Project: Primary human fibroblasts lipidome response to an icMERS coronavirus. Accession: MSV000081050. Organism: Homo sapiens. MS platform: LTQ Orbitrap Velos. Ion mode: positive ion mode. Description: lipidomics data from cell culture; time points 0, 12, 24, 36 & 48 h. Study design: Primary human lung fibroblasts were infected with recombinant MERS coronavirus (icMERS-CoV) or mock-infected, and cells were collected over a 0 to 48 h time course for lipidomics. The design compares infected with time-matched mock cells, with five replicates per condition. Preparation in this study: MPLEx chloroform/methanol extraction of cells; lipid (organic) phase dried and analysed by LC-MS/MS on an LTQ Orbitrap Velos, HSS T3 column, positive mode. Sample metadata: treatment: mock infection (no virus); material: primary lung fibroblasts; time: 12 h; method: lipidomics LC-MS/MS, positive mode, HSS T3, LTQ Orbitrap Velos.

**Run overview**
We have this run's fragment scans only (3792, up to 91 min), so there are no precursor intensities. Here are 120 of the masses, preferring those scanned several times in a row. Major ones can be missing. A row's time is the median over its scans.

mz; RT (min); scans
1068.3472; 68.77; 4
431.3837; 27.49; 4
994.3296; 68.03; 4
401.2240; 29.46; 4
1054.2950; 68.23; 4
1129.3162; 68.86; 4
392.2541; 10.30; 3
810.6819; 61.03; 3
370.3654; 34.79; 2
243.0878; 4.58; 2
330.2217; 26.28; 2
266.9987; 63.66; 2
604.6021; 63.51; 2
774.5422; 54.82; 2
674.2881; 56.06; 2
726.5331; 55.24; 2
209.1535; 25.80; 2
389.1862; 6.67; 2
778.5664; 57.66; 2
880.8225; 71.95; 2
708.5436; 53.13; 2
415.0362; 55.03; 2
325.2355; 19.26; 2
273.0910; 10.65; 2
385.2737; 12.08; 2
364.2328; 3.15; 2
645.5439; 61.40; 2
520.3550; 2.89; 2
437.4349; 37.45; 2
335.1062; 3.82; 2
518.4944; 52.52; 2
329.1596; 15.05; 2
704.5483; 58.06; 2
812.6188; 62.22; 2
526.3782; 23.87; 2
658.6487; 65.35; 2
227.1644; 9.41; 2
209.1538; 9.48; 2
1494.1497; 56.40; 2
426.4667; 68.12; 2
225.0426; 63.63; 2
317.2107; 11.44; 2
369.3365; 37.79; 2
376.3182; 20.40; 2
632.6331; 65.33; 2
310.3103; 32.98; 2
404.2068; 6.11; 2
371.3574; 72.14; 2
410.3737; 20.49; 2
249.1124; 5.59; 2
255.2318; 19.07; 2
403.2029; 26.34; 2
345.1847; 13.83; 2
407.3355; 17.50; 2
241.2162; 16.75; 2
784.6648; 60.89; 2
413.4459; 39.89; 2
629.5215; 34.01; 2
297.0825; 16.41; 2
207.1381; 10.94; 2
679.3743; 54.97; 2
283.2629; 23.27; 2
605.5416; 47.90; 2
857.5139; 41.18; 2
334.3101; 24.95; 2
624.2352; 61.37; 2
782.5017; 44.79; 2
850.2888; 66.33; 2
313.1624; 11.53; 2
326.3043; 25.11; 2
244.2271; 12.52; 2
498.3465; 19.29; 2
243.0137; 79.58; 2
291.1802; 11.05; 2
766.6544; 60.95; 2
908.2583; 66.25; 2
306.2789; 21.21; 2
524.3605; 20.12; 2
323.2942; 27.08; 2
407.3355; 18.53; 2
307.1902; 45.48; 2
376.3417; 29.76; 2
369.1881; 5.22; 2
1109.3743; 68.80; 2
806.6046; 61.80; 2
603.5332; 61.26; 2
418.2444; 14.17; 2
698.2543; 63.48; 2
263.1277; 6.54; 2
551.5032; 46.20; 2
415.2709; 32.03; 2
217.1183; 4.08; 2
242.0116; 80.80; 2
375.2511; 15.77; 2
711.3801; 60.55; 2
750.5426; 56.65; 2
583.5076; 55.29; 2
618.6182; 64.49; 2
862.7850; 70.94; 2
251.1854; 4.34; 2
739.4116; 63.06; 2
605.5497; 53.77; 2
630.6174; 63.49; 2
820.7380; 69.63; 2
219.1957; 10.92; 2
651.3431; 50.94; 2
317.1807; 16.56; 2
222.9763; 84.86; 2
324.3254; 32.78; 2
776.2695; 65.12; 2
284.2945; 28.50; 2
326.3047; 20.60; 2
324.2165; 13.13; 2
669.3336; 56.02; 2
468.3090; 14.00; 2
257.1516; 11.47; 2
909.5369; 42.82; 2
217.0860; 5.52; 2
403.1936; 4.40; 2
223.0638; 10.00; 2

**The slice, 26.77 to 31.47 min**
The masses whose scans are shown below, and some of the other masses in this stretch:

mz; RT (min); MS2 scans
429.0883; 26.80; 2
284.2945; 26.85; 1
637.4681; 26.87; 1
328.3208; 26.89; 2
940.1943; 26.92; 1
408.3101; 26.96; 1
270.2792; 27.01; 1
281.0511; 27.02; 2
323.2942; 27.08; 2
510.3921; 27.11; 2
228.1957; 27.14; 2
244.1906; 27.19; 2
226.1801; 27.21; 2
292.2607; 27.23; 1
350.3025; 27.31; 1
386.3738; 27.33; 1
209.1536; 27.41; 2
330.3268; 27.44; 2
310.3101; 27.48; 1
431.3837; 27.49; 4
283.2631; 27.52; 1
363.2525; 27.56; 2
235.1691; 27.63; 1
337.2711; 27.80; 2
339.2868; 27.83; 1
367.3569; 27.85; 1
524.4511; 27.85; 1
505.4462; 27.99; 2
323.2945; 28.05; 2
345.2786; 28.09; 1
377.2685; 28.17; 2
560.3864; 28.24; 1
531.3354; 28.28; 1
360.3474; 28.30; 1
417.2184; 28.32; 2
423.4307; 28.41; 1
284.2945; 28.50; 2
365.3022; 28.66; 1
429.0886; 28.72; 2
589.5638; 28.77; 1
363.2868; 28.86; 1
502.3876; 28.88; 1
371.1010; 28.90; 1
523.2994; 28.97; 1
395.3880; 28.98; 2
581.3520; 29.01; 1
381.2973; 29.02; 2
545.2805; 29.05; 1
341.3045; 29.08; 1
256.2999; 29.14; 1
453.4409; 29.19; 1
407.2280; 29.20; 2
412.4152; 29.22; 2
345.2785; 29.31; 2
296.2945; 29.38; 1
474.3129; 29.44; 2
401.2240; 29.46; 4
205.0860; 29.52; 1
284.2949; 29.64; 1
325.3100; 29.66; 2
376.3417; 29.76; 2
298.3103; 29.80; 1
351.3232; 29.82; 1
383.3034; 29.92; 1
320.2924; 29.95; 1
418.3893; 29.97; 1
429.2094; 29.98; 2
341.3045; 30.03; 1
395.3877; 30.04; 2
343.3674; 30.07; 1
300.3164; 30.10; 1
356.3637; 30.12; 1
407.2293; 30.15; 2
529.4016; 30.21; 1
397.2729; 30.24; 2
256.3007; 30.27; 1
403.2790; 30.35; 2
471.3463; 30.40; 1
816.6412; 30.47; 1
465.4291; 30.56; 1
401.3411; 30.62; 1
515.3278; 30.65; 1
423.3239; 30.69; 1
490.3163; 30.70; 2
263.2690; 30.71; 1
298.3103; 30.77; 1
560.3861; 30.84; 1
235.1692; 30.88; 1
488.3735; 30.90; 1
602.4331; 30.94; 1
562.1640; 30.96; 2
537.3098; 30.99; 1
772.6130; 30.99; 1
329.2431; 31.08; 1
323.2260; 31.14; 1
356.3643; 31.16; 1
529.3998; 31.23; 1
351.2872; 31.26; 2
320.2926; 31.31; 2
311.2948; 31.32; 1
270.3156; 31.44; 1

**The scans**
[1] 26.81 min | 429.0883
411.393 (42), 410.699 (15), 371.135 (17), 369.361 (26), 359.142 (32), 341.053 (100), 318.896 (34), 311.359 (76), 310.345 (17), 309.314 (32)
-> Reads as siloxane background ion. A better scan would help confirm this. Estimated probability 0.93.

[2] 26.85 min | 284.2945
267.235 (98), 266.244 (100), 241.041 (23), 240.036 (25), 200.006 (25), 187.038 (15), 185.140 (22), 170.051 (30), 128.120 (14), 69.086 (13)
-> Best ion formula, uncertain: C18H38NO+. Some main peaks are unassigned, so the spectrum may be mixed.

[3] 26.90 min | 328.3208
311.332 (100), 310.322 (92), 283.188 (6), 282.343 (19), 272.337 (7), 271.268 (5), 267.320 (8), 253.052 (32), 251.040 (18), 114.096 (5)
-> Best ion formula, uncertain: C20H42NO2+. Some main peaks are unassigned, so the spectrum may be mixed.

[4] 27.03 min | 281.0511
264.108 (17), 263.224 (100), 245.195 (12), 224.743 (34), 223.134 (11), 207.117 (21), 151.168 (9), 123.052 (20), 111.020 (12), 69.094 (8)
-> No formula scored well. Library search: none.

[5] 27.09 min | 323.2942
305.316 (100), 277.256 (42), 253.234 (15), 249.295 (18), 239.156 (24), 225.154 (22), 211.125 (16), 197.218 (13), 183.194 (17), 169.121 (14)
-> The ion is C21H39O2+. A better scan would help confirm this. Some main peaks are unassigned, so the spectrum may be mixed.

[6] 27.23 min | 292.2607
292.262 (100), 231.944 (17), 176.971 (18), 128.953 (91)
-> Best ion formula, uncertain: C17H35NNaO+. Another ion of the same compound would help confirm this.

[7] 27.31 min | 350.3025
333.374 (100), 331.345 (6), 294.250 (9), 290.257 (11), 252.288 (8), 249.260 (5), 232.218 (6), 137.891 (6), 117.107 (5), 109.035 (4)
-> Best ion formula, uncertain: C20H41NNaO2+. Another ion of the same compound would help confirm this. Some main peaks are unassigned, so the spectrum may be mixed.

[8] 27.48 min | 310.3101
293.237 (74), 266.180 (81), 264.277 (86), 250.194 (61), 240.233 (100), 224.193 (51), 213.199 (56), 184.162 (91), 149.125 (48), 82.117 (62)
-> Best ion formula, uncertain: C20H40NO+. Some main peaks are unassigned, so the spectrum may be mixed.

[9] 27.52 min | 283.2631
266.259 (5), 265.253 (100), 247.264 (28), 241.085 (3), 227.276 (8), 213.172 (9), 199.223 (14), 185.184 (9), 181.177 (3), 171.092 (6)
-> Tentatively the lipid FA 18:1 (C18H34O2, [M+H]+). Estimated probability 0.69.
Peaks: 265.253 C18H33O+ (H2O lost)

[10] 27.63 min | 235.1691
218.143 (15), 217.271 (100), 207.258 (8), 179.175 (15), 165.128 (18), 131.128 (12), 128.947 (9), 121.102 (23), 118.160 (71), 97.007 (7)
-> Precursor loses NH3 to 218.143. No formula scored well. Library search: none.

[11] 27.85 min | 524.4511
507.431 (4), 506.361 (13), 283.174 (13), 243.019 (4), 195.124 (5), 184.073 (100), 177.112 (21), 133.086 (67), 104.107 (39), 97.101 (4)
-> Low-mass fragments fit 133.086 C6H13O3+, 104.107 C5H14NO+. Commonly read as 133.086 (polyethylene glycol unit), 104.107 (choline), though other structures fit. No formula scored well. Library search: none.

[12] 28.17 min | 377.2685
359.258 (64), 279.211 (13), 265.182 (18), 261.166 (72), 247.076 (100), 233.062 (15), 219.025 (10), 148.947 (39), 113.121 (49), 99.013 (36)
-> Best ion formula, uncertain: C23H37O4+. Some main peaks are unassigned, so the spectrum may be mixed.

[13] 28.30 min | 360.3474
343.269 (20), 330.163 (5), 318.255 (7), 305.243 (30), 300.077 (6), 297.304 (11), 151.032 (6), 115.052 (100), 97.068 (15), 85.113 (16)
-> Best ion formula, uncertain: C21H46NO3+. A better scan would help confirm this. Some main peaks are unassigned, so the spectrum may be mixed.

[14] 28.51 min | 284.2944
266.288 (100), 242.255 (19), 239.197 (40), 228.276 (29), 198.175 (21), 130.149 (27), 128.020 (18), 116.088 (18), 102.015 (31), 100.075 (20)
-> Best ion formula, uncertain: C18H38NO+. Some main peaks are unassigned, so the spectrum may be mixed.

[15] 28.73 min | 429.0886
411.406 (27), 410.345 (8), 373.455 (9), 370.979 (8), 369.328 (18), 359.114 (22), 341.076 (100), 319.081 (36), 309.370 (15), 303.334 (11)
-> Reads as siloxane background ion. A better scan would help confirm this. Estimated probability 0.93.

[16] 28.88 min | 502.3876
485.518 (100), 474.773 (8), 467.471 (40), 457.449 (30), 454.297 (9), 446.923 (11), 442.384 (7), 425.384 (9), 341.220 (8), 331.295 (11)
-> Best ion formula, uncertain: C31H52NO4+. A better scan would help confirm this. Some main peaks are unassigned, so the spectrum may be mixed.

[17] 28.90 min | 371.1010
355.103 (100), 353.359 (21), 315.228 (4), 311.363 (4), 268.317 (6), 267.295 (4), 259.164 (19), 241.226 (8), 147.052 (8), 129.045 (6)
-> Reads as siloxane background ion. A better scan would help confirm this. Estimated probability 0.93.

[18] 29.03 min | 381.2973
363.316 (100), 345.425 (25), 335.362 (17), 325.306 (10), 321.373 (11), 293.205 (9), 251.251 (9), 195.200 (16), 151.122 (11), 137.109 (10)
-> Best ion formula, uncertain: C21H42NaO4+. A better scan would help confirm this. Some main peaks are unassigned, so the spectrum may be mixed.

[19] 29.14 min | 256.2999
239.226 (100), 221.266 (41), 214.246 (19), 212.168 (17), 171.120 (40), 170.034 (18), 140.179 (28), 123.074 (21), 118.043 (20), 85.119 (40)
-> Best ion formula, uncertain: C17H38N+. Some main peaks are unassigned, so the spectrum may be mixed.

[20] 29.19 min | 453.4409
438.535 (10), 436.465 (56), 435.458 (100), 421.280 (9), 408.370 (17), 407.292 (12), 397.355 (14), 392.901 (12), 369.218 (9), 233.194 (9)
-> The ion is C28H57N2O2+. A better scan would help confirm this. Some main peaks are unassigned, so the spectrum may be mixed.

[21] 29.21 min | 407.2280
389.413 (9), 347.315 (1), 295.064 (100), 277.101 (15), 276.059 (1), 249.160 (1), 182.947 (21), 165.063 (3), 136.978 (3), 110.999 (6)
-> The ion is C20H39O4S2+. A better scan would help confirm this. Some main peaks are unassigned, so the spectrum may be mixed.

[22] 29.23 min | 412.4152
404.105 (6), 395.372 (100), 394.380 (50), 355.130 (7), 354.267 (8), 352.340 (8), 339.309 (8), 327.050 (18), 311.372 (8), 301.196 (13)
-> Best ion formula, uncertain: C26H54NO2+. A better scan would help confirm this. Some main peaks are unassigned, so the spectrum may be mixed.

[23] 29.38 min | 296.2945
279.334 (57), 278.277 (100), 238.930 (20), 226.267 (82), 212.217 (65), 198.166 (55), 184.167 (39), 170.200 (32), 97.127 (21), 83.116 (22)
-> The ion is C19H38NO+. A better scan would help confirm this. Some main peaks are unassigned, so the spectrum may be mixed.

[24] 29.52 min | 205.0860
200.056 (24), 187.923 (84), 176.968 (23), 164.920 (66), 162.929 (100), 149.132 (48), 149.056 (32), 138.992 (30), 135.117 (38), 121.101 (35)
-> No formula scored well. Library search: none.

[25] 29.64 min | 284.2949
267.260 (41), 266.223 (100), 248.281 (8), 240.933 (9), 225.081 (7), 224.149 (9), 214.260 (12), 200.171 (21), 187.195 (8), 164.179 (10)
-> Best ion formula, uncertain: C18H38NO+. Some main peaks are unassigned, so the spectrum may be mixed.

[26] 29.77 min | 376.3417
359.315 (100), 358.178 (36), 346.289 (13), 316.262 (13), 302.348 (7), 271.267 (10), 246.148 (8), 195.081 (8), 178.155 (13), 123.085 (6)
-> Best ion formula, uncertain: C21H46NO4+. Estimated probability 0.83.
Peaks: 359.315 C21H43O4+ (NH3 lost)

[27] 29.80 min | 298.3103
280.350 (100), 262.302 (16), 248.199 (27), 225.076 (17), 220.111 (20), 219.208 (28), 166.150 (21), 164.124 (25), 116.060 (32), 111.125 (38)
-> The ion is C19H40NO+. Some main peaks are unassigned, so the spectrum may be mixed.

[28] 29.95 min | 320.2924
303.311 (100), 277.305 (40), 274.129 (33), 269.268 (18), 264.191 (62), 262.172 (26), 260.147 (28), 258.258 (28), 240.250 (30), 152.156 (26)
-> Best ion formula, uncertain: C19H39NNaO+. Another ion of the same compound would help confirm this. Some main peaks are unassigned, so the spectrum may be mixed.

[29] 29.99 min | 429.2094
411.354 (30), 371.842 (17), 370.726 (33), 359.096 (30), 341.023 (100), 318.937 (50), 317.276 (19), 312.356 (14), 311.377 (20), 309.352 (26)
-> Reads as siloxane background ion. A better scan would help confirm this. Estimated probability 0.93.

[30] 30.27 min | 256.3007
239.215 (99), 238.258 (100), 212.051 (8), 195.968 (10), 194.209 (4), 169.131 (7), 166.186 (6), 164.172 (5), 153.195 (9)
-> Best ion formula, uncertain: C17H38N+. A better scan would help confirm this. Some main peaks are unassigned, so the spectrum may be mixed.

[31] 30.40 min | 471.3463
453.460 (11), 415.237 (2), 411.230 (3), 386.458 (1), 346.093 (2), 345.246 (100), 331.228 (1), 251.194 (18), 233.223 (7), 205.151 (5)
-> Best ion formula, uncertain: C30H47O4+. Another ion of the same compound would help confirm this.

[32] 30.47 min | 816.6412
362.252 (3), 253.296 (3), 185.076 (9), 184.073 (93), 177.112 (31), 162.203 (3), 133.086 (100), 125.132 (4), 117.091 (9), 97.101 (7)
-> Low-mass fragments fit 133.086 C6H13O3+, 117.091 C6H13O2+, 97.101 C7H13+. Commonly read as 133.086 (polyethylene glycol unit), though other structures fit. No formula scored well. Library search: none.

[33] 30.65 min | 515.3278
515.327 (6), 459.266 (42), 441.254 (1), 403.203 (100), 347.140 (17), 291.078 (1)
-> C31H48O4P+; most likely C31H47O4P as [M+H]+. No structure assigned. Estimated probability 0.85.
Peaks: 347.140 C19H24O4P+ (C12H24 lost); 403.203 C23H32O4P+ (C8H16 lost); 459.266 C27H40O4P+ (C4H8 lost); 515.327 C31H48O4P+ (precursor)

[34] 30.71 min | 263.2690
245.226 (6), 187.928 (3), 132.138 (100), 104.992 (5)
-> Best ion formula, uncertain: C14H35N2O2+. Estimated probability 0.74.
Peaks: 132.138 C7H18NO+ (C7H17NO lost)

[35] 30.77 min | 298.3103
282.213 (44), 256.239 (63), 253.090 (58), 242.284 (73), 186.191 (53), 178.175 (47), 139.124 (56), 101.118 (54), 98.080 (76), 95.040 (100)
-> C19H40NO+; most likely C19H39NO as [M+H]+. No structure assigned. Some main peaks are unassigned, so the spectrum may be mixed.

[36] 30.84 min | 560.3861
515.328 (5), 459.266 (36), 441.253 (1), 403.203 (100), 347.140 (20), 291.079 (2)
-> Candidate ion formulas, none certain: C33H55NO4P+, score 0.35. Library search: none.

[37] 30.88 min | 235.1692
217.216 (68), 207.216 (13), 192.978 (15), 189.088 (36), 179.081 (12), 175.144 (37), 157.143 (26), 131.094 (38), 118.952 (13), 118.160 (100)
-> The ion is C15H23O2+. A better scan would help confirm this. Some main peaks are unassigned, so the spectrum may be mixed.

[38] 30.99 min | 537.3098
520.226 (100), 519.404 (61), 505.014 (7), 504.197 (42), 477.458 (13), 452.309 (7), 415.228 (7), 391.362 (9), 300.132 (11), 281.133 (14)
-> Best ion formula, uncertain: C31H47NaO4P+. Another ion of the same compound would help confirm this. Some main peaks are unassigned, so the spectrum may be mixed.

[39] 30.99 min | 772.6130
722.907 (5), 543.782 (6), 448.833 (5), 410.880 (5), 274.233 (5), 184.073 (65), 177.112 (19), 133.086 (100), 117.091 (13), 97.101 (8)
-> Low-mass fragments fit 133.086 C6H13O3+, 117.091 C6H13O2+, 97.101 C7H13+. Commonly read as 133.086 (polyethylene glycol unit), though other structures fit. No formula scored well. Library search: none.

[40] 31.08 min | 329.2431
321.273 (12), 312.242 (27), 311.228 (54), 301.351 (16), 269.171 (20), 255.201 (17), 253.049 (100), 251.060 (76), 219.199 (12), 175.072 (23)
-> Best ion formula, uncertain: C17H33N2O4+. Some main peaks are unassigned, so the spectrum may be mixed.

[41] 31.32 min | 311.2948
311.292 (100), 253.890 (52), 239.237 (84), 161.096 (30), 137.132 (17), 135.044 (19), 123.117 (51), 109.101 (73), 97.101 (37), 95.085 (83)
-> Candidate ion formulas, none certain: C20H39O2+, score 0.69. The first would be C20H38O2 as [M+H]+. Assuming C20H39O2+: assigned product ions: 239.237 C16H31O+, 137.132 C10H17+, 123.117 C9H15+, 109.101 C8H13+, 97.101 C7H13+, 95.085 C7H11+. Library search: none.

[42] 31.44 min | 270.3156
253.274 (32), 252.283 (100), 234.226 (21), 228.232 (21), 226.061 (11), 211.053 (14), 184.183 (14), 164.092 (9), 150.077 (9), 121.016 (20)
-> Best ion formula, uncertain: C18H40N+.

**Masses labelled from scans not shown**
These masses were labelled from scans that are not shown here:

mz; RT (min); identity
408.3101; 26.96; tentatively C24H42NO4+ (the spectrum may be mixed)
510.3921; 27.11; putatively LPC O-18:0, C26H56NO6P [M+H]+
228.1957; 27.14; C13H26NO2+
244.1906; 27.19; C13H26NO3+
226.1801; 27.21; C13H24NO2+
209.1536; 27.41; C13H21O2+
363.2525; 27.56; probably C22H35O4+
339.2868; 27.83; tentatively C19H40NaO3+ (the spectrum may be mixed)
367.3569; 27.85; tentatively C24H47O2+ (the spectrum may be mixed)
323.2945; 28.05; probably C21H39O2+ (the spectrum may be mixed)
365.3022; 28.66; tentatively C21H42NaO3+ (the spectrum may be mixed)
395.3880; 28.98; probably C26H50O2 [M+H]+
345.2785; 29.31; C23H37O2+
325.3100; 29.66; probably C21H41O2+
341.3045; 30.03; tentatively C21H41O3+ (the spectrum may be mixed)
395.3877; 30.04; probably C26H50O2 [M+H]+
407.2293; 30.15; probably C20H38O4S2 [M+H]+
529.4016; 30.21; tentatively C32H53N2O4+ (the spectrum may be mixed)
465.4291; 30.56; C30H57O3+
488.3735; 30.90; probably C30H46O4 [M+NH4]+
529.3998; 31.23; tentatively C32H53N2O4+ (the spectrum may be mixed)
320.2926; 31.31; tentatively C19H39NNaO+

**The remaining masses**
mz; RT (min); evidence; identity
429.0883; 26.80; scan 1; probably a siloxane background ion
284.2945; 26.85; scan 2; tentatively C18H38NO+ (the spectrum may be mixed)
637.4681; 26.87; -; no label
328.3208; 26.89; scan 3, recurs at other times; tentatively C20H42NO2+ (the spectrum may be mixed) (perhaps background, or a peak's tail)
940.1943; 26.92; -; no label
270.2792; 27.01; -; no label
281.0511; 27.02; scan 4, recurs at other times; no label (perhaps background, or a peak's tail)
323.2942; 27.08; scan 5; probably C21H39O2+ (the spectrum may be mixed)
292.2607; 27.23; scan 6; tentatively C17H35NNaO+
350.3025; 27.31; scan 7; tentatively C20H41NNaO2+ (the spectrum may be mixed)
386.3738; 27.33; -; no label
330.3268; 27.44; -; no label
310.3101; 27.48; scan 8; tentatively C20H40NO+ (the spectrum may be mixed)
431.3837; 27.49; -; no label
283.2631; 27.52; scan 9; tentatively FA 18:1, C18H34O2 [M+H]+
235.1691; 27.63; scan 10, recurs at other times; no label (perhaps background, or a peak's tail)
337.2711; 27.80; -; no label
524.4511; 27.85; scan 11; no label
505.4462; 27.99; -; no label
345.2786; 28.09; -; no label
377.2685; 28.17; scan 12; tentatively C23H37O4+ (the spectrum may be mixed)
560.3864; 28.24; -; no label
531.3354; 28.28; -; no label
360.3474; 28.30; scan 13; tentatively C21H46NO3+ (the spectrum may be mixed)
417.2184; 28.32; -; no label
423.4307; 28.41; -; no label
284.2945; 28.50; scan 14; tentatively C18H38NO+ (the spectrum may be mixed)
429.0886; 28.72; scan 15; probably a siloxane background ion
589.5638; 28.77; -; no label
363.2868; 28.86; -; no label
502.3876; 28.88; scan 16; tentatively C31H52NO4+ (the spectrum may be mixed)
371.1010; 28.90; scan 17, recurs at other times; probably a siloxane background ion (perhaps background, or a peak's tail)
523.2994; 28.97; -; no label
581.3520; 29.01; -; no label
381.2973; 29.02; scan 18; tentatively C21H42NaO4+ (the spectrum may be mixed)
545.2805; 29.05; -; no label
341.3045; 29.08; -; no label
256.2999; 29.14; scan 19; tentatively C17H38N+ (the spectrum may be mixed)
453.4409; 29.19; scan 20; probably C28H57N2O2+ (the spectrum may be mixed)
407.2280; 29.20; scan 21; probably C20H39O4S2+ (the spectrum may be mixed)
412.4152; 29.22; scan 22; tentatively C26H54NO2+ (the spectrum may be mixed)
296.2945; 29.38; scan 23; probably C19H38NO+ (the spectrum may be mixed)
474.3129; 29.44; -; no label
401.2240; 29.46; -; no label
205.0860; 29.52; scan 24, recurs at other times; no label (perhaps background, or a peak's tail)
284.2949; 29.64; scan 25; tentatively C18H38NO+ (the spectrum may be mixed)
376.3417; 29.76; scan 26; tentatively C21H46NO4+
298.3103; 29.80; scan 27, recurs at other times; probably C19H40NO+ (the spectrum may be mixed) (perhaps background, or a peak's tail)
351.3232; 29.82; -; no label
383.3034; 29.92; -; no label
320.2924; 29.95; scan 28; tentatively C19H39NNaO+ (the spectrum may be mixed)
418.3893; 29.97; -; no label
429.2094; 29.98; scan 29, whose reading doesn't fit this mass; no label
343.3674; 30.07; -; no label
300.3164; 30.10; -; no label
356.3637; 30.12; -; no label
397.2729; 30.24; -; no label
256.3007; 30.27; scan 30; tentatively C17H38N+ (the spectrum may be mixed)
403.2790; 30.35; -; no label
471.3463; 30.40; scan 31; tentatively C30H47O4+
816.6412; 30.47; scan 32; no label
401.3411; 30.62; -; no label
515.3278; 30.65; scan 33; probably C31H47O4P [M+H]+
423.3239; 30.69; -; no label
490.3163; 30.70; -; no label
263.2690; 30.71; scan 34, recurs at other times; tentatively C14H35N2O2+ (perhaps background, or a peak's tail)
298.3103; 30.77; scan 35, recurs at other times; probably C19H39NO [M+H]+ (the spectrum may be mixed) (perhaps background, or a peak's tail)
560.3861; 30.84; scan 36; no label
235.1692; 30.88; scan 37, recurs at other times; probably C15H23O2+ (the spectrum may be mixed) (perhaps background, or a peak's tail)
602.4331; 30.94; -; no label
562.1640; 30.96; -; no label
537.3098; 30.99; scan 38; tentatively C31H47NaO4P+ (the spectrum may be mixed)
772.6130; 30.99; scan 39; no label
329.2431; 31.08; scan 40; tentatively C17H33N2O4+ (the spectrum may be mixed)
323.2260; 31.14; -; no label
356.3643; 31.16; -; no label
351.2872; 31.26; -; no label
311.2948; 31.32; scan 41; no label
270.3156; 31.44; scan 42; tentatively C18H40N+